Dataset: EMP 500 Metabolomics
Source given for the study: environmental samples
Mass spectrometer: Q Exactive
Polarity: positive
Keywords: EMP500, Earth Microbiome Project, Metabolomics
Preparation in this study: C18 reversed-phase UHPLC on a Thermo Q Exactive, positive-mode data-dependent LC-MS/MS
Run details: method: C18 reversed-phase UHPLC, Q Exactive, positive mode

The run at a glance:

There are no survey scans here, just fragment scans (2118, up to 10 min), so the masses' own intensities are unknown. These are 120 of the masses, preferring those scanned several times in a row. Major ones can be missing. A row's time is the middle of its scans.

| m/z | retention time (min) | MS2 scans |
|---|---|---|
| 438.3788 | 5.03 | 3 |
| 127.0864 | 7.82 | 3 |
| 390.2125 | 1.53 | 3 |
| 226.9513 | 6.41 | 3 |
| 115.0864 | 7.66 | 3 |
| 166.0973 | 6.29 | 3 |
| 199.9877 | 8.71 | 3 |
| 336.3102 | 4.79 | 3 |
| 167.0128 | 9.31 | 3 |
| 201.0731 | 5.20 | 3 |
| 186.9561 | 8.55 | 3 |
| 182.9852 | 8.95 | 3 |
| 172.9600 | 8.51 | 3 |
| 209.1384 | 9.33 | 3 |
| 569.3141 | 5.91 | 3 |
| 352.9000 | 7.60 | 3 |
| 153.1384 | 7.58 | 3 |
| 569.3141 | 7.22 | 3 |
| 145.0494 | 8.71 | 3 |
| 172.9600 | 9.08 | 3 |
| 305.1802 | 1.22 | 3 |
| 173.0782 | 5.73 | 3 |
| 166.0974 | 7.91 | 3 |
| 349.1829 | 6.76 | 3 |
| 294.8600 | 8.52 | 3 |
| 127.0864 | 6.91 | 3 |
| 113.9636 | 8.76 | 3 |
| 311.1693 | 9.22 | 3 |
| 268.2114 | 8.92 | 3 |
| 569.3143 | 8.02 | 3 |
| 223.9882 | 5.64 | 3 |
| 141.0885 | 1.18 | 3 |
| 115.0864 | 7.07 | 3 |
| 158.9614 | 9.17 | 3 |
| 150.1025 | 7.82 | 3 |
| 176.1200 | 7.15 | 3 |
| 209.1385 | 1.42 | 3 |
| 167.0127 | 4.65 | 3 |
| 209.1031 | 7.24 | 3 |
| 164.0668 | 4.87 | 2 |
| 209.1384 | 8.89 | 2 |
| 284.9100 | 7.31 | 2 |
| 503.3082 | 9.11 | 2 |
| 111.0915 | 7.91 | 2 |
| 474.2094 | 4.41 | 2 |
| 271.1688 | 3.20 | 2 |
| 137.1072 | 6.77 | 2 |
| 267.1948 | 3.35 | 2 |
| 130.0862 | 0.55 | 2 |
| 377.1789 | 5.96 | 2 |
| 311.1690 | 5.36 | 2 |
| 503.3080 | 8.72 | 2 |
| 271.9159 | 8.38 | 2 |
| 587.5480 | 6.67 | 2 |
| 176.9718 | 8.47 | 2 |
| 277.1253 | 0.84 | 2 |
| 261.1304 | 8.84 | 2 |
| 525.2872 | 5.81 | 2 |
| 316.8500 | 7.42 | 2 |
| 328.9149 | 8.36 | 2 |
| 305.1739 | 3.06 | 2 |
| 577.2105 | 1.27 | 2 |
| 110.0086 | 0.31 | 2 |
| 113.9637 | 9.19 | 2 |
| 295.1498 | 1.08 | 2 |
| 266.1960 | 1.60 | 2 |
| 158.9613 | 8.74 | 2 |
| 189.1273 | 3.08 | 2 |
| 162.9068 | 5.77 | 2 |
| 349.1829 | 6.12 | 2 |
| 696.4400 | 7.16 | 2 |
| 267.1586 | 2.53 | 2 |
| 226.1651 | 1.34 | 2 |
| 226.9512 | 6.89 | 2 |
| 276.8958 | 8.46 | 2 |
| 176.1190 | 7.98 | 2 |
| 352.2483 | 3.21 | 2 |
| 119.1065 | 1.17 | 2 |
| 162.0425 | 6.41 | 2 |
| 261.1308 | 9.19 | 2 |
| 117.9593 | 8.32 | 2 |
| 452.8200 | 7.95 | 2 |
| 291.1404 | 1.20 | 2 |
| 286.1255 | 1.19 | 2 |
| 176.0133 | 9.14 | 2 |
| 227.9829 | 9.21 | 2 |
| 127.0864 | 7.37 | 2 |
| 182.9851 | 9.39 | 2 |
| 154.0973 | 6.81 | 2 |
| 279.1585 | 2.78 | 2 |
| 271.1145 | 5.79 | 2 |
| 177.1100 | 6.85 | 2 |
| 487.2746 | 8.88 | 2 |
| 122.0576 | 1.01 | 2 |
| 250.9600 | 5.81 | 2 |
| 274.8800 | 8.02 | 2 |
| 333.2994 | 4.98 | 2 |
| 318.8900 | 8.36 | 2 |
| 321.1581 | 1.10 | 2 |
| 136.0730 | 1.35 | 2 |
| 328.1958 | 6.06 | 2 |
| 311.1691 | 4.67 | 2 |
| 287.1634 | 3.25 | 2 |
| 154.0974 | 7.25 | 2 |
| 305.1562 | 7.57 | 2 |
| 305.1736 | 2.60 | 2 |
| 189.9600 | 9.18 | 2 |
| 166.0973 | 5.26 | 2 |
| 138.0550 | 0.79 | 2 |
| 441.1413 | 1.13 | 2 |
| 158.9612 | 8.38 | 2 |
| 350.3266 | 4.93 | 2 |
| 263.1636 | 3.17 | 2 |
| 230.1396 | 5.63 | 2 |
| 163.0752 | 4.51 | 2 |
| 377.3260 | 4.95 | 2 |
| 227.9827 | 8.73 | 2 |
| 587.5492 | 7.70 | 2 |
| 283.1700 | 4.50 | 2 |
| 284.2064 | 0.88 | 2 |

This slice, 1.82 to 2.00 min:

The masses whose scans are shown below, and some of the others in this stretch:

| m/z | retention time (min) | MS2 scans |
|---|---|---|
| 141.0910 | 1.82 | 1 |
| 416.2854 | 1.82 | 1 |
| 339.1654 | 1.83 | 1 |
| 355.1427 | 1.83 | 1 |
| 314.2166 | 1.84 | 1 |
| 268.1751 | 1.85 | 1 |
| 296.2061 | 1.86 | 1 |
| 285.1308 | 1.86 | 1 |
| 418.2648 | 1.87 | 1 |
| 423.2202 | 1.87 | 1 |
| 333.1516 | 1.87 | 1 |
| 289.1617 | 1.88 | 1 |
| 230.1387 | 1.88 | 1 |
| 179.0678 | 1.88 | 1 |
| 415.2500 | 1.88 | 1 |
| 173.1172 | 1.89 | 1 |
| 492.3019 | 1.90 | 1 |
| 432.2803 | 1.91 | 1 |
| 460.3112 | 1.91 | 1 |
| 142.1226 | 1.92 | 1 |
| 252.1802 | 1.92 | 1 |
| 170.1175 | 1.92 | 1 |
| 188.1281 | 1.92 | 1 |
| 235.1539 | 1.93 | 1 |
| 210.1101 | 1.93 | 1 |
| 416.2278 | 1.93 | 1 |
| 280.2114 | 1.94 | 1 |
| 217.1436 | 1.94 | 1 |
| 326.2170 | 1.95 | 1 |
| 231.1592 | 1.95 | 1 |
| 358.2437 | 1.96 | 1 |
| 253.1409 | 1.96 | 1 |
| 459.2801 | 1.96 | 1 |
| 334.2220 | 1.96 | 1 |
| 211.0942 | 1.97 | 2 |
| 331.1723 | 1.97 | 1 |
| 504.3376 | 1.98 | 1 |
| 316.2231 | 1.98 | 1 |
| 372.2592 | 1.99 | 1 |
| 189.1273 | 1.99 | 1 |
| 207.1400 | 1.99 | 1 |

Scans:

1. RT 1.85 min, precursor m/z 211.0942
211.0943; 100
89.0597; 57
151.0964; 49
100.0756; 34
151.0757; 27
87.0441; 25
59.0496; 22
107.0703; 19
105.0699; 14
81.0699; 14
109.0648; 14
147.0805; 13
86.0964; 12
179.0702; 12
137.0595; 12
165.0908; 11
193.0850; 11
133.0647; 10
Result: Precursor loses H2O to 193.0850. Fragments with one fitting formula: 107.0703 C4H11O3+, 89.0597 C4H9O2+, 87.0441 C4H7O2+, 81.0699 C6H9+, 59.0496 C3H7O+. Often a marker: 89.0597 (polyethylene glycol unit); isomers are possible.

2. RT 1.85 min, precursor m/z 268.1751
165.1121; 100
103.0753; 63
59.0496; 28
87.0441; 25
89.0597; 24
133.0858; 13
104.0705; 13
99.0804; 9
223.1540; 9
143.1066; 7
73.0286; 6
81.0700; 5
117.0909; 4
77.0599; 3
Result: Likely formula C11H22O6 ([M+NH4]+, ion C11H26NO6+).
Peaks:
223.1540 C10H23O5+ loss of CH3NO
165.1121 C7H17O4+
143.1066 C8H15O2+
133.0858 C6H13O3+
117.0909 C6H13O2+
103.0753 C5H11O2+
99.0804 C6H11O+
89.0597 C4H9O2+
87.0441 C4H7O2+
81.0700 C6H9+
73.0286 C3H5O2+
59.0496 C3H7O+

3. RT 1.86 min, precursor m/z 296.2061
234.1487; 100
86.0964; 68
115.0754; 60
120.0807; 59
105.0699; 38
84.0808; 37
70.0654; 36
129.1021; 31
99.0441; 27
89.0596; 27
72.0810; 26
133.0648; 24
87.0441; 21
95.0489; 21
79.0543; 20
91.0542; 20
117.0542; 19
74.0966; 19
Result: Best ion formula, uncertain: C13H30NO6+. Another ion of the same compound would help confirm this.
Peaks:
133.0648 C9H9O+
120.0807 C8H10N+
117.0542 C5H9O3+
115.0754 C6H11O2+
105.0699 C8H9+
99.0441 C5H7O2+
95.0489 C6H7O+
91.0542 C7H7+
89.0596 C4H9O2+
87.0441 C4H7O2+
86.0964 C5H12N+
84.0808 C5H10N+
79.0543 C6H7+
74.0966 C4H12N+
72.0810 C4H10N+
70.0654 C4H8N+

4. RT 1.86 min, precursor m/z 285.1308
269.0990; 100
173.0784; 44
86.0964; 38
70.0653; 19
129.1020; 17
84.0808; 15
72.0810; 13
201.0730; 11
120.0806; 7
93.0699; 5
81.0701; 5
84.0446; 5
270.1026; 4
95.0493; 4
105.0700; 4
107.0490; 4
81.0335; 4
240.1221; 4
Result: Fragments with one fitting formula: 120.0806 C8H10N+, 93.0699 C7H9+, 86.0964 C5H12N+, 84.0808 C5H10N+, 72.0810 C4H10N+, 70.0653 C4H8N+. Often a marker: 86.0964 (leucine or isoleucine immonium), 70.0653 (proline immonium); isomers are possible.

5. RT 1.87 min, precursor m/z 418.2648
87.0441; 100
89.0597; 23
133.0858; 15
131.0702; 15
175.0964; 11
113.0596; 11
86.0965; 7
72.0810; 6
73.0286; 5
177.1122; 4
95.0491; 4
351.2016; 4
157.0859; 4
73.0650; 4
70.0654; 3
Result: Best ion formula, uncertain: C17H40NO10+.
Peaks:
177.1122 C8H17O4+
175.0964 C8H15O4+
133.0858 C6H13O3+
131.0702 C6H11O3+
113.0596 C6H9O2+
89.0597 C4H9O2+
87.0441 C4H7O2+
73.0286 C3H5O2+
Candidates for C17H36O10 [M+NH4]+, with the chance of each:
COC(O)COCCOCCOCCOCCOCCOCCOCCO 0.11
other 0.89

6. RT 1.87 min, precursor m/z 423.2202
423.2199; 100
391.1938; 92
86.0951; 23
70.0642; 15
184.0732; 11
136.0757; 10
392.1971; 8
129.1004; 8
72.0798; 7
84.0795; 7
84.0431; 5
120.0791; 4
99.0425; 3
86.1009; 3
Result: Precursor loses CH4O to 391.1938. Fragments with one fitting formula: 136.0757 C8H10NO+.

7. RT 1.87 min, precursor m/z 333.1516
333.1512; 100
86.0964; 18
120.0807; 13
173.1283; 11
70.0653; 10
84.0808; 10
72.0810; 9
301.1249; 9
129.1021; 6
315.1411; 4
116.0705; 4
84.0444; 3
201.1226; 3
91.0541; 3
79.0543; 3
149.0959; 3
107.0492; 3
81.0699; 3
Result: Precursor loses H2O to 315.1411, CH4O to 301.1249. Fragments with one fitting formula: 120.0807 C8H10N+, 116.0705 C5H10NO2+, 107.0492 C7H7O+, 91.0541 C7H7+, 86.0964 C5H12N+, 84.0808 C5H10N+, 84.0444 C4H6NO+, 81.0699 C6H9+, 79.0543 C6H7+, 72.0810 C4H10N+, 70.0653 C4H8N+. Often a marker: 120.0807 (phenylalanine immonium), 91.0541 (benzyl or tropylium), 86.0964 (leucine or isoleucine immonium); isomers are possible.

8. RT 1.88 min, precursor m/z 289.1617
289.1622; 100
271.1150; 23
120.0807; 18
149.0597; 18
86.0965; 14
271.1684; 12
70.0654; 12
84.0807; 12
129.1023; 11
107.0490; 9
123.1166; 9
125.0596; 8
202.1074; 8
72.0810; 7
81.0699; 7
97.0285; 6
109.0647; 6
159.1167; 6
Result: Fragments with one fitting formula: 159.1167 C12H15+, 129.1023 C6H13N2O+, 123.1166 C9H15+, 120.0807 C8H10N+, 109.0647 C7H9O+, 86.0965 C5H12N+, 84.0807 C5H10N+, 81.0699 C6H9+, 72.0810 C4H10N+, 70.0654 C4H8N+. Often a marker: 120.0807 (phenylalanine immonium), 86.0965 (leucine or isoleucine immonium), 84.0807 (lysine or pipecolate immonium); isomers are possible.

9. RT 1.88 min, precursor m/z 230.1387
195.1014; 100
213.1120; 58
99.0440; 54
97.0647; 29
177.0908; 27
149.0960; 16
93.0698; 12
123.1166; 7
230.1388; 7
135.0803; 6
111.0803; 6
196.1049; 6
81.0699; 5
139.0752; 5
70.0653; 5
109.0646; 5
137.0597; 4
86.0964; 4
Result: Ion formula C11H20NO4+; adduct and structure open. Class: Lactones.
Peaks:
230.1388 C11H20NO4+ (precursor)
213.1120 C11H17O4+ loss of NH3
195.1014 C11H15O3+ loss of H2O + NH3
177.0908 C11H13O2+ loss of 2 H2O + NH3
149.0960 C10H13O+
139.0752 C8H11O2+ loss of C3H9NO2
137.0597 C8H9O2+
135.0803 C9H11O+
123.1166 C9H15+
111.0803 C7H11O+
109.0646 C7H9O+
99.0440 C5H7O2+
97.0647 C6H9O+
93.0698 C7H9+
81.0699 C6H9+

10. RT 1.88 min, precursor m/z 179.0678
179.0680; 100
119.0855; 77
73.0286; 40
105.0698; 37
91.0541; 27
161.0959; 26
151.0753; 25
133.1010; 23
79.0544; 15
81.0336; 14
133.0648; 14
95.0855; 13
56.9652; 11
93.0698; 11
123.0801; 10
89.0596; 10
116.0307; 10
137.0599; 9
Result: Best ion formula, uncertain: C8H12NaO3+. Another ion of the same compound would help confirm this.
Peaks:
179.0680 C8H12NaO3+ (precursor)
137.0599 C8H9O2+
105.0698 C8H9+
95.0855 C7H11+ loss of CHNaO3
93.0698 C7H9+ loss of CH3NaO3
91.0541 C7H7+
89.0596 C4H9O2+ loss of C4H3NaO
81.0336 C5H5O+ loss of C3H7NaO2
79.0544 C6H7+
73.0286 C3H5O2+

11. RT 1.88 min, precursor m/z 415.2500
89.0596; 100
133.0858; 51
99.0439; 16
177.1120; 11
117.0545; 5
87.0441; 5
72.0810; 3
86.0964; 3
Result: Fragments with one fitting formula: 117.0545 C5H9O3+, 89.0596 C4H9O2+, 87.0441 C4H7O2+. Often a marker: 89.0596 (polyethylene glycol unit); isomers are possible.

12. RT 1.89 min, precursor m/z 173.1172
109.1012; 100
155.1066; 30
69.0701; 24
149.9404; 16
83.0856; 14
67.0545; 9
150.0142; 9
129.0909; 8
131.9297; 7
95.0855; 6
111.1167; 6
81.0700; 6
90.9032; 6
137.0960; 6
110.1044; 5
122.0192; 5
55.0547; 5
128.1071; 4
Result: Ion formula C9H17O3+; adduct and structure open.
Peaks:
155.1066 C9H15O2+ loss of H2O
137.0960 C9H13O+ loss of 2 H2O
129.0909 C7H13O2+ loss of C2H4O
111.1167 C8H15+ loss of CH2O3
109.1012 C8H13+ loss of CH2O2 + H2O
95.0855 C7H11+ loss of C2H6O3
83.0856 C6H11+ loss of C3H6O3
81.0700 C6H9+ loss of C3H8O3
69.0701 C5H9+
67.0545 C5H7+
55.0547 C4H7+

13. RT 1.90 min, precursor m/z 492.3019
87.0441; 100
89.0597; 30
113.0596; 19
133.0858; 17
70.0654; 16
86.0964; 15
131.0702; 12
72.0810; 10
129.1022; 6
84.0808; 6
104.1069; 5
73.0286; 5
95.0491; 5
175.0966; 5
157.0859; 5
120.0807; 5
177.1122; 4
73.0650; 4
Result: Best ion formula, uncertain: C20H46NO12+. Class: Organooxygen compounds.
Peaks:
177.1122 C8H17O4+
175.0966 C8H15O4+
157.0859 C8H13O3+
133.0858 C6H13O3+
131.0702 C6H11O3+
113.0596 C6H9O2+
95.0491 C6H7O+
89.0597 C4H9O2+
87.0441 C4H7O2+
73.0286 C3H5O2+
Candidates for C20H42O12 [M+NH4]+, with the chance of each:
OCCOCCOCCOCCOCCOOCCOCCOCCOCCOCCO 0.34
other 0.66

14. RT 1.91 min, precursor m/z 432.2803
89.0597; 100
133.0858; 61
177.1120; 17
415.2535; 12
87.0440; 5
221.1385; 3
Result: [M+NH4]+ of C18H38O10, probably Nonaethylene glycol, OCCOCCOCCOCCOCCOCCOCCOCCOCCO. Class: Organooxygen compounds.
Peaks:
415.2535 C18H39O10+ loss of NH3
177.1120 C8H17O4+
133.0858 C6H13O3+
89.0597 C4H9O2+
87.0440 C4H7O2+
Candidates for C18H38O10 [M+NH4]+, with the chance of each:
Nonaethylene glycol, OCCOCCOCCOCCOCCOCCOCCOCCOCCO 0.88
other 0.12

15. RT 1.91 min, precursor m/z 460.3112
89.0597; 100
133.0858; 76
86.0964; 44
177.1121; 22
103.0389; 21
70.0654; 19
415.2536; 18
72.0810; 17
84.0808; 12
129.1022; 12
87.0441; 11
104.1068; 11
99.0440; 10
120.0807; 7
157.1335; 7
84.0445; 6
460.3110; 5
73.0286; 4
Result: Best ion formula, uncertain: C20H46NO10+. Class: Organooxygen compounds.
Peaks:
460.3110 C20H46NO10+ (precursor)
415.2536 C18H39O10+ loss of C2H7N
177.1121 C8H17O4+
133.0858 C6H13O3+
103.0389 C4H7O3+
99.0440 C5H7O2+
89.0597 C4H9O2+
87.0441 C4H7O2+
73.0286 C3H5O2+

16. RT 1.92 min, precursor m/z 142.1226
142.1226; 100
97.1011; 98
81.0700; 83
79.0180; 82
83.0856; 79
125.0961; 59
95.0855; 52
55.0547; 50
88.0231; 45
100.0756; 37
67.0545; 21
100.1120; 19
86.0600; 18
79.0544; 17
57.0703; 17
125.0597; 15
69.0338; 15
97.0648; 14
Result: Best ion formula, uncertain: C8H16NO+.
Peaks:
142.1226 C8H16NO+ (precursor)
125.0961 C8H13O+ loss of NH3
100.1120 C6H14N+ loss of C2H2O
100.0756 C5H10NO+ loss of C3H6
97.1011 C7H13+ loss of CH3NO
97.0648 C6H9O+ loss of C2H7N
95.0855 C7H11+ loss of CH5NO
86.0600 C4H8NO+ loss of C4H8
83.0856 C6H11+ loss of C2H5NO
81.0700 C6H9+ loss of C2H7NO
79.0544 C6H7+
69.0338 C4H5O+ loss of C4H11N
67.0545 C5H7+ loss of C3H9NO
57.0703 C4H9+ loss of C4H7NO
55.0547 C4H7+ loss of C4H9NO

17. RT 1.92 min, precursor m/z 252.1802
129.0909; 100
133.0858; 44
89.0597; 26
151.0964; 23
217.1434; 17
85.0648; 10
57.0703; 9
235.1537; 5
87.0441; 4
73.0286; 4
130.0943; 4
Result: Ion formula C11H26NO5+; adduct and structure open. Class: Organooxygen compounds.
Peaks:
235.1537 C11H23O5+ loss of NH3
217.1434 C11H21O4+ loss of H2O + NH3
151.0964 C6H15O4+
133.0858 C6H13O3+
129.0909 C7H13O2+
89.0597 C4H9O2+
85.0648 C5H9O+
57.0703 C4H9+

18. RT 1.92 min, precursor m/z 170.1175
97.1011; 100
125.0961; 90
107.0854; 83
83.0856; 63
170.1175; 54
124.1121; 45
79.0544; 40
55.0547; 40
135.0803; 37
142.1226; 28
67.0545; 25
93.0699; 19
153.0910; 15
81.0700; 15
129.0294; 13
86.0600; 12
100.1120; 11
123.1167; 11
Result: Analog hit: Azelaic acid | O=C(O)CCCCCCCC(=O)O | [M+H-H2O]+ | delta -0.9840 | +HN -O. That gives C9H16NO2+. The formula is firmer than the structure.
Peaks:
170.1175 C9H16NO2+ (precursor)
153.0910 C9H13O2+ loss of NH3
135.0803 C9H11O+ loss of H2O + NH3
125.0961 C8H13O+ loss of CH3NO
124.1121 C8H14N+ loss of CH2O2
107.0854 C8H11+ loss of CH5NO2
100.1120 C6H14N+ loss of C3H2O2
97.1011 C7H13+ loss of C2H3NO2
93.0699 C7H9+ loss of C2H7NO2
83.0856 C6H11+ loss of C3H5NO2
81.0700 C6H9+ loss of C3H7NO2
79.0544 C6H7+ loss of C3H9NO2
67.0545 C5H7+
55.0547 C4H7+

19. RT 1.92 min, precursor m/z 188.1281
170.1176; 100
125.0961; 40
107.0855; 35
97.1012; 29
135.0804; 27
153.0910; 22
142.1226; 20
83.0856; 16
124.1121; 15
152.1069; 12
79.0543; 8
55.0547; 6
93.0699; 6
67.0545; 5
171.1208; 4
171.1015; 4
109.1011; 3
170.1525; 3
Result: Tentatively 9-amino-9-oxononanoic acid, NC(=O)CCCCCCCC(=O)O (C9H17NO3, [M+H]+). Class: Fatty Acyls.
Peaks:
170.1176 C9H16NO2+ loss of H2O
153.0910 C9H13O2+ loss of H2O + NH3
152.1069 C9H14NO+ loss of 2 H2O
142.1226 C8H16NO+ loss of CH2O2
135.0804 C9H11O+ loss of 2 H2O + NH3
125.0961 C8H13O+ loss of CH5NO2
124.1121 C8H14N+ loss of CH2O2 + H2O
107.0855 C8H11+
97.1012 C7H13+ loss of C2H5NO3
93.0699 C7H9+
83.0856 C6H11+
79.0543 C6H7+
67.0545 C5H7+
55.0547 C4H7+
Candidates for C9H17NO3 [M+H]+, with the chance of each:
9-amino-9-oxononanoic acid, NC(=O)CCCCCCCC(=O)O 0.53
8-amino-7-oxononanoic acid, CC(N)C(=O)CCCCCC(=O)O 0.07
8-amino-2-methyl-8-oxooctanoic acid, CC(CCCCCC(N)=O)C(=O)O 0.05
other 0.35

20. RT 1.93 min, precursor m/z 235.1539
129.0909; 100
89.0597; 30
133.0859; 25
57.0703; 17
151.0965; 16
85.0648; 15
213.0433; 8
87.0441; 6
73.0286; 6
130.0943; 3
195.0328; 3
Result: Likely formula C11H22O5 ([M+H]+, ion C11H23O5+). Class: Organooxygen compounds.
Peaks:
151.0965 C6H15O4+ loss of C5H8O
133.0859 C6H13O3+
129.0909 C7H13O2+
89.0597 C4H9O2+
87.0441 C4H7O2+
85.0648 C5H9O+
73.0286 C3H5O2+
57.0703 C4H9+
Candidates for C11H22O5 [M+H]+, with the chance of each:
CC(C)CC(=O)OCCOCCOCCO (in silico) 0.05
2-[2-(2-hydroxyethoxy)ethoxy]ethyl 2-methylbutanoate, CCC(C)C(=O)OCCOCCOCCO 0.05
2-[2-(2-hydroxyethoxy)ethoxy]ethyl pentanoate, CCCCC(=O)OCCOCCOCCO 0.03
other 0.87

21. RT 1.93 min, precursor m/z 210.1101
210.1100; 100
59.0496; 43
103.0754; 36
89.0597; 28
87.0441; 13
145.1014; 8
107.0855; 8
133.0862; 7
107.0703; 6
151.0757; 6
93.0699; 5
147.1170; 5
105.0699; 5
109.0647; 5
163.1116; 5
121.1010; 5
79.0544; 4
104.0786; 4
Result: Comes out with scan 19, and together they fit one molecule, C9H17NO3, as [M+H]+ there and [M+Na]+ here. So this ion is probably C9H17NNaO3+.
Peaks:
210.1100 C9H17NNaO3+ (precursor)
151.0757 C9H11O2+
133.0862 C6H13O3+ loss of C3H4NNa
121.1010 C9H13+
109.0647 C7H9O+
107.0855 C8H11+
107.0703 C4H11O3+
105.0699 C8H9+
103.0754 C5H11O2+
93.0699 C7H9+
89.0597 C4H9O2+
87.0441 C4H7O2+
79.0544 C6H7+
59.0496 C3H7O+

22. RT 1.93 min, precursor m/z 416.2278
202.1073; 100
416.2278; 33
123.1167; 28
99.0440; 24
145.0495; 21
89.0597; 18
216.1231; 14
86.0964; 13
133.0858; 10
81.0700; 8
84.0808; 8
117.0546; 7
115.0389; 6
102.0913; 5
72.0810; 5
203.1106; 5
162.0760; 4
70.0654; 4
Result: Best ion formula, uncertain: C20H34NO8+.
Peaks:
416.2278 C20H34NO8+ (precursor)
216.1231 C10H18NO4+
202.1073 C9H16NO4+
162.0760 C6H12NO4+
145.0495 C6H9O4+
133.0858 C6H13O3+
123.1167 C9H15+
117.0546 C5H9O3+
115.0389 C5H7O3+
102.0913 C5H12NO+
99.0440 C5H7O2+
89.0597 C4H9O2+
86.0964 C5H12N+
84.0808 C5H10N+
81.0700 C6H9+
72.0810 C4H10N+
70.0654 C4H8N+

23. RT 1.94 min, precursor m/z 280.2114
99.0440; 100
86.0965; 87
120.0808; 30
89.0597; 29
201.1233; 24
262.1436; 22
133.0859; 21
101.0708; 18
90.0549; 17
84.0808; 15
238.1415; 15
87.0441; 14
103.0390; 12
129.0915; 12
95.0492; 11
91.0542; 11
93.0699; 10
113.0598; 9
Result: Best ion formula, uncertain: C13H30NO5+. Another ion of the same compound would help confirm this.
Peaks:
133.0859 C6H13O3+
129.0915 C7H13O2+
120.0808 C8H10N+
113.0598 C6H9O2+
103.0390 C4H7O3+
99.0440 C5H7O2+
95.0492 C6H7O+
93.0699 C7H9+
91.0542 C7H7+
90.0549 C3H8NO2+
89.0597 C4H9O2+
87.0441 C4H7O2+
86.0965 C5H12N+
84.0808 C5H10N+

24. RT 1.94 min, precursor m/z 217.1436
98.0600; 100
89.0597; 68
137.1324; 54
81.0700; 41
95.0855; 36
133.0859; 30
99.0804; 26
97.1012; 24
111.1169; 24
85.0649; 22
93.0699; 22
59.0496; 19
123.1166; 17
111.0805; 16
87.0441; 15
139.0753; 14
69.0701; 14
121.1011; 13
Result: Best ion formula, uncertain: C11H21O4+. A better scan would help confirm this.
Peaks:
139.0753 C8H11O2+
137.1324 C10H17+ loss of CH4O4
133.0859 C6H13O3+ loss of C5H8O
123.1166 C9H15+ loss of C2H6O4
121.1011 C9H13+
111.1169 C8H15+
111.0805 C7H11O+
99.0804 C6H11O+
97.1012 C7H13+
95.0855 C7H11+
93.0699 C7H9+
89.0597 C4H9O2+
87.0441 C4H7O2+
85.0649 C5H9O+
81.0700 C6H9+
69.0701 C5H9+
59.0496 C3H7O+

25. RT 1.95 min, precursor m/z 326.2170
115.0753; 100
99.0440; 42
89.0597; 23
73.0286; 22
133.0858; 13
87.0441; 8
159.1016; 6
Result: Likely formula C14H28O7 ([M+NH4]+, ion C14H32NO7+).
Peaks:
159.1016 C8H15O3+
133.0858 C6H13O3+
115.0753 C6H11O2+
99.0440 C5H7O2+
89.0597 C4H9O2+
87.0441 C4H7O2+
73.0286 C3H5O2+
Candidates for C14H28O7 [M+NH4]+, with the chance of each:
CC(=O)CCOCCOCCOCCOCCOCCO 0.41
C=COCCOCCOCCOCCOCCOCCO 0.26
CCCC(=O)OCCOCCOCCOCCOCCO 0.03
other 0.30

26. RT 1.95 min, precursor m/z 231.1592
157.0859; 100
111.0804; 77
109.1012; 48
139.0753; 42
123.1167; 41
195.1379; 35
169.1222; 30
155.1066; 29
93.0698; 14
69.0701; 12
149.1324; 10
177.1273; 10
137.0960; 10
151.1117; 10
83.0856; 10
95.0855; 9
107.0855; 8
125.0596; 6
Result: Likely formula C12H22O4 ([M+H]+, ion C12H23O4+).
Peaks:
195.1379 C12H19O2+ loss of 2 H2O
177.1273 C12H17O+ loss of 3 H2O
169.1222 C10H17O2+ loss of C2H6O2
157.0859 C8H13O3+ loss of C4H10O
155.1066 C9H15O2+ loss of C3H8O2
151.1117 C10H15O+
149.1324 C11H17+
137.0960 C9H13O+
125.0596 C7H9O2+
123.1167 C9H15+
111.0804 C7H11O+
109.1012 C8H13+
107.0855 C8H11+
95.0855 C7H11+
93.0698 C7H9+
83.0856 C6H11+
69.0701 C5H9+

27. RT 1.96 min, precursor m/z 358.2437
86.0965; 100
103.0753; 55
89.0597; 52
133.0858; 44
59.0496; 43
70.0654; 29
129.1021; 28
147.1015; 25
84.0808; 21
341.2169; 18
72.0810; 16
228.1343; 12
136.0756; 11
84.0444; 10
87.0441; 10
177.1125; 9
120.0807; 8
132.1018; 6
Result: Ion formula C15H36NO8+; adduct and structure open. Class: Organooxygen compounds. A better scan would help confirm this.
Peaks:
341.2169 C15H33O8+ loss of NH3
177.1125 C8H17O4+
147.1015 C7H15O3+
133.0858 C6H13O3+
103.0753 C5H11O2+
89.0597 C4H9O2+
87.0441 C4H7O2+
59.0496 C3H7O+

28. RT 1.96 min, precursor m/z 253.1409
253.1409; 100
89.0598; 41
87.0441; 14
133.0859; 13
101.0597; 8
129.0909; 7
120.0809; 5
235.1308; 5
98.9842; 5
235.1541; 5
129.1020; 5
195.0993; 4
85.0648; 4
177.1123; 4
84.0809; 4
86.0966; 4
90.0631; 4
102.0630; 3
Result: Comes out with scan 26, and together they fit one molecule, C12H22O4, as [M+H]+ there and [M+Na]+ here. From this scan alone: Precursor loses H2O to 235.1308. Fragments with one fitting formula: 133.0859 C6H13O3+, 120.0809 C8H10N+, 101.0597 C5H9O2+, 89.0598 C4H9O2+, 87.0441 C4H7O2+, 86.0966 C5H12N+, 85.0648 C5H9O+, 84.0809 C5H10N+. Often a marker: 133.0859 (polyethylene glycol unit), 89.0598 (polyethylene glycol unit); isomers are possible.

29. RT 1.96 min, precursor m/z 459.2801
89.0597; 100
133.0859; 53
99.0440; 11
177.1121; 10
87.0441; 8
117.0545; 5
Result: Tentatively decaethylene glycol, OCCOCCOCCOCCOCCOCCOCCOCCOCCOCCO (C20H42O11, [M+H]+). Class: Organooxygen compounds.
Peaks:
177.1121 C8H17O4+
133.0859 C6H13O3+
117.0545 C5H9O3+
99.0440 C5H7O2+
89.0597 C4H9O2+
87.0441 C4H7O2+
Candidates for C20H42O11 [M+H]+, with the chance of each:
decaethylene glycol, OCCOCCOCCOCCOCCOCCOCCOCCOCCOCCO 0.66
other 0.34

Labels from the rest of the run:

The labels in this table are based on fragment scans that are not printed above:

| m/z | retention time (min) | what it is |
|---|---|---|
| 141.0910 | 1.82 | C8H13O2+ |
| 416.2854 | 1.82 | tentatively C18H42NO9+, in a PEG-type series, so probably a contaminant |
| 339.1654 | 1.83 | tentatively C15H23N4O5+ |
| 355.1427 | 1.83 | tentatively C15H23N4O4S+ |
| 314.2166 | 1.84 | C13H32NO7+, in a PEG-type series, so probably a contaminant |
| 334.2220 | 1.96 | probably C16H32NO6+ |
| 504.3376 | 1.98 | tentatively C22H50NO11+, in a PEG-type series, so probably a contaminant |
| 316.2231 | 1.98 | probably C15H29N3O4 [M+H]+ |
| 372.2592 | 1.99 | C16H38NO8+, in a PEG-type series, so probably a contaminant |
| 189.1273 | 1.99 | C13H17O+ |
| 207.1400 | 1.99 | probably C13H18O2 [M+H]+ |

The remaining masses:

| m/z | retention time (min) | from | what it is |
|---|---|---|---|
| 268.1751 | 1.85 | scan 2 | probably C11H22O6 [M+NH4]+ |
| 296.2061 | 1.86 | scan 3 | tentatively C13H30NO6+ |
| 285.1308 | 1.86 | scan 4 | unknown |
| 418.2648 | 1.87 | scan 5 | tentatively C17H40NO10+ |
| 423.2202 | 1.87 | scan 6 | unknown |
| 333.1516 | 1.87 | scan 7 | unknown |
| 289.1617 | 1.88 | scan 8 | unknown |
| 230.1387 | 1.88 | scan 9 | C11H20NO4+ |
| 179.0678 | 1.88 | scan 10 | tentatively C8H12NaO3+ |
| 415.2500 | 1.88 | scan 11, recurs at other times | unknown (perhaps background, or a peak's tail) |
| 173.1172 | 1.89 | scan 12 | C9H17O3+ |
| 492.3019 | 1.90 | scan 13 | tentatively C20H46NO12+ |
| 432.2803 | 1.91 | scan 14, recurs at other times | likely Nonaethylene glycol, C18H38O10 [M+NH4]+, usually a lab contaminant (perhaps background, or a peak's tail) |
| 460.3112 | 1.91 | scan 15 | tentatively C20H46NO10+, in a PEG-type series, so probably a contaminant |
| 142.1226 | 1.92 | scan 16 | tentatively C8H16NO+ |
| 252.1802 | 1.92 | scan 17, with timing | probably [M+NH4]+ of the molecule that gives 235.1539 (C11H22O5) |
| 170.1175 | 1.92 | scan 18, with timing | probably [M+H-H2O]+ of the molecule that gives 188.1281 (tentatively 9-amino-9-oxononanoic acid) |
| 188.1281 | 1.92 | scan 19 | tentatively 9-amino-9-oxononanoic acid, C9H17NO3 [M+H]+ |
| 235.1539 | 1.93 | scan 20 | probably C11H22O5 [M+H]+ |
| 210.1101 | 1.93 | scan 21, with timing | probably [M+Na]+ of the molecule that gives 188.1281 (tentatively 9-amino-9-oxononanoic acid) |
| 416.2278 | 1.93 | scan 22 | tentatively C20H34NO8+ |
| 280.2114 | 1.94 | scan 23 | tentatively C13H30NO5+ |
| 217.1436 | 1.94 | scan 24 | tentatively C11H21O4+ |
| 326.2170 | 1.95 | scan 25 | probably C14H28O7 [M+NH4]+, in a PEG-type series, so probably a contaminant |
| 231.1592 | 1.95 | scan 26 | probably C12H22O4 [M+H]+ |
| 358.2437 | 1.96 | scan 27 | probably C15H36NO8+, in a PEG-type series, so probably a contaminant |
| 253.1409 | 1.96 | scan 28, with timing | probably [M+Na]+ of the molecule that gives 231.1592 (C12H22O4) |
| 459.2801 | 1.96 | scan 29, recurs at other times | tentatively decaethylene glycol, C20H42O11 [M+H]+, usually a lab contaminant (perhaps background, or a peak's tail) |
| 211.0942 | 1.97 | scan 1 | unknown |
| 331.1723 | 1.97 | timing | probably [M+Na]+ of the molecule that gives 326.2170 (C14H28O7), in a PEG-type series, so probably a contaminant |

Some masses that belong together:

- At 1.92 min, 3 masses probably come from one molecule, tentatively 9-amino-9-oxononanoic acid (C9H17NO3): 188.1281 [M+H]+, 210.1101 [M+Na]+ and 170.1175 [M+H-H2O]+.
- At 1.93 min, 2 masses probably come from one molecule, C11H22O5: 235.1539 [M+H]+ and 252.1802 [M+NH4]+.
- At 1.95 min, 2 masses probably come from one molecule, C14H28O7, in a PEG-type series, so probably a contaminant: 326.2170 [M+NH4]+ and 331.1723 [M+Na]+.
- At 1.95 min, 2 masses probably come from one molecule, C12H22O4: 231.1592 [M+H]+ and 253.1409 [M+Na]+.